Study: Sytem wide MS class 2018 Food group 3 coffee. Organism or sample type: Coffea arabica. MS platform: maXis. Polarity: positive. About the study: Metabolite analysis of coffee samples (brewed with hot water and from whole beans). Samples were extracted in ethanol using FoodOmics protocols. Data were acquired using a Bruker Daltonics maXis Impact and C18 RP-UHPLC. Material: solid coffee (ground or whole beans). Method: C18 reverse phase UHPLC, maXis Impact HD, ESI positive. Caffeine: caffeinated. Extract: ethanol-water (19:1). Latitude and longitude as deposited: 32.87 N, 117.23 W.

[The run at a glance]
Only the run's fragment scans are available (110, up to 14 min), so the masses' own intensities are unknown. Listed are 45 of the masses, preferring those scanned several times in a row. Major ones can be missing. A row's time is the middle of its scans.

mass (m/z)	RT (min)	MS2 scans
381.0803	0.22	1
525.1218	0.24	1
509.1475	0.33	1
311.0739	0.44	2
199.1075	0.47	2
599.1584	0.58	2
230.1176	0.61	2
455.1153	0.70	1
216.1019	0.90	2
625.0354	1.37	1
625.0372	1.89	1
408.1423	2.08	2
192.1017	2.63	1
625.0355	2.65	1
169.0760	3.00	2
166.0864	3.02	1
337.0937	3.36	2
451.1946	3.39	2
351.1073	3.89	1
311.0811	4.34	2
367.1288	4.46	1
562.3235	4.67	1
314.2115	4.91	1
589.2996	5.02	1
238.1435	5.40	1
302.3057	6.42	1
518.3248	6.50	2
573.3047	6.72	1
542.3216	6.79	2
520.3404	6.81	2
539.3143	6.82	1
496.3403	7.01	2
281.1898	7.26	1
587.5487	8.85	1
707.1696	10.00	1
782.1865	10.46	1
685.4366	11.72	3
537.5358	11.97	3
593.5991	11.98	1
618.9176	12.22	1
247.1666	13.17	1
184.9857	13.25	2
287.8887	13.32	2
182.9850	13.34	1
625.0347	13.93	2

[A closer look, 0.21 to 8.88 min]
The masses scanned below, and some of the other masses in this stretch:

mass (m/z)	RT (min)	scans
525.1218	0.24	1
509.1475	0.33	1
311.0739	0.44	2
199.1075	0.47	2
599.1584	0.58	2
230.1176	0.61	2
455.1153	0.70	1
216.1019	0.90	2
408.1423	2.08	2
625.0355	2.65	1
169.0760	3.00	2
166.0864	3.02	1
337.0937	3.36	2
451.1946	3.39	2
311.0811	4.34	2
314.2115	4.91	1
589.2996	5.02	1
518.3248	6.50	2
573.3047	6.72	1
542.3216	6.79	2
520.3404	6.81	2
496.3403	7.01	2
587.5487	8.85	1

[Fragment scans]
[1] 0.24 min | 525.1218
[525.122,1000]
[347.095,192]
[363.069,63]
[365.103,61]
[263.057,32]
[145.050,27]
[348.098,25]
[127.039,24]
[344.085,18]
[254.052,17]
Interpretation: Best ion formula, uncertain: C21H26NaO14+.
Fragment ions:
127.039 = C6H7O3+
145.050 = C6H9O4+
363.069 = C15H16NaO9+ loss of C6H10O5
525.122 = C21H26NaO14+ precursor

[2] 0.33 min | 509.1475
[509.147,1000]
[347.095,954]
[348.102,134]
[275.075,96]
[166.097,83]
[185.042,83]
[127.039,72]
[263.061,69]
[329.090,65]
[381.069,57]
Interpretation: Losses from the precursor: C6H10O5 to 347.095. Low-mass fragments fit 166.097 C8H12N3O+, 127.039 C6H7O3+. No confident formula. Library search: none.

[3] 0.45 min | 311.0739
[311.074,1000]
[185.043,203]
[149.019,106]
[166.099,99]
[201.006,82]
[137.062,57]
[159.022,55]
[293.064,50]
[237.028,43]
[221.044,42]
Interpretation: Best ion formula, uncertain: C12H16NaO8+.

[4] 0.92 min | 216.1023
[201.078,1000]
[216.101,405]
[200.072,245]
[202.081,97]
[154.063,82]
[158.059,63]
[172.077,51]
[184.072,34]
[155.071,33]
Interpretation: Best ion formula, uncertain: C13H14NO2+. A better scan would help confirm this.
Fragment ions:
158.059 = C10H8NO+ loss of C3H6O
201.078 = C12H11NO2+•
216.101 = C13H14NO2+ precursor

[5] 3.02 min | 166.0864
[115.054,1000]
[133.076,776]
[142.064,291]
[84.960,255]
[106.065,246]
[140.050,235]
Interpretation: Ion C9H12NO2+, likely [M+H]+ of C9H11NO2; structure open. Some main peaks are unassigned, so the spectrum may be mixed.

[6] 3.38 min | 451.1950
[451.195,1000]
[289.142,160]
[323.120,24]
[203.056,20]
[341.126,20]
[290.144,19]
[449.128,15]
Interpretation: Ion C21H32NaO9+, likely [M+Na]+ of C21H32O9; structure open. A better scan would help confirm this.
Fragment ions:
289.142 = C17H21O4+
451.195 = C21H32NaO9+ precursor

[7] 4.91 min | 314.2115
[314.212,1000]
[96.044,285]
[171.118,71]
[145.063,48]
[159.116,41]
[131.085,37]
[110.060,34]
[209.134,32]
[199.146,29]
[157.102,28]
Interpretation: Formula candidates: C20H28NO2+, score 0.61. The first would be C20H27NO2 as [M+H]+. Assuming C20H28NO2+: fragments: 159.116 C12H15+, 157.102 C12H13+, 131.085 C10H11+, 110.060 C6H8NO+, 96.044 C5H6NO+. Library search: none.

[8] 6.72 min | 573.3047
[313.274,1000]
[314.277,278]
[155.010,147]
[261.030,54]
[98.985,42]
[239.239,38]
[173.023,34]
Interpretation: Probably LPI 16:0, C25H49O12P, as [M+H]+.
Fragment ions:
98.985 = H4O4P+
155.010 = C3H8O5P+
261.030 = C13H10O4P+
313.274 = C19H37O3+

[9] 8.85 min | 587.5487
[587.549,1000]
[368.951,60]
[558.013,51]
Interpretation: Ion formula C36H72N2NaO2+; adduct and structure open. Another ion of the same compound would help confirm this.

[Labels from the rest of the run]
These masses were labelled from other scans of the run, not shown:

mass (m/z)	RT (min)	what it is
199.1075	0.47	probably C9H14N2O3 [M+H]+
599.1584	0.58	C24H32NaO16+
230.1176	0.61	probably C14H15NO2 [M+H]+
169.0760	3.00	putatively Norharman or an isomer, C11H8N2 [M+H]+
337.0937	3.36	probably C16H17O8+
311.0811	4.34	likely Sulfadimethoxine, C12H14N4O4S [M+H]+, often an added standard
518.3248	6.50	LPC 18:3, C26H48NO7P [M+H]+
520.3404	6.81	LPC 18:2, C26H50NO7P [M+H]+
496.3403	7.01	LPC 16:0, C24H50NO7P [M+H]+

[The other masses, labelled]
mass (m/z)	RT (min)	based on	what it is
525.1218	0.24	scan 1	tentatively C21H26NaO14+
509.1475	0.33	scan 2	no label
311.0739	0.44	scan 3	tentatively C12H16NaO8+
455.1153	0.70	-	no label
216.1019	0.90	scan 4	tentatively C13H14NO2+
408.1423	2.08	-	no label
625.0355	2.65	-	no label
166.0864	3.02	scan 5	probably C9H11NO2 [M+H]+ (the spectrum may be mixed)
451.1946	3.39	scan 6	probably C21H32O9 [M+Na]+
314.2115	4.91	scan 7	no label
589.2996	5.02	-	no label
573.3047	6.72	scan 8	likely LPI 16:0, C25H49O12P [M+H]+
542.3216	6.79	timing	probably [M+Na]+ of the molecule that gives 520.3404 (LPC 18:2)
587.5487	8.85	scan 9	probably C36H72N2NaO2+

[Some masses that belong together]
- At 6.81 min, 2 masses probably come from one molecule, LPC 18:2 (C26H50NO7P): 520.3404 [M+H]+ and 542.3216 [M+Na]+.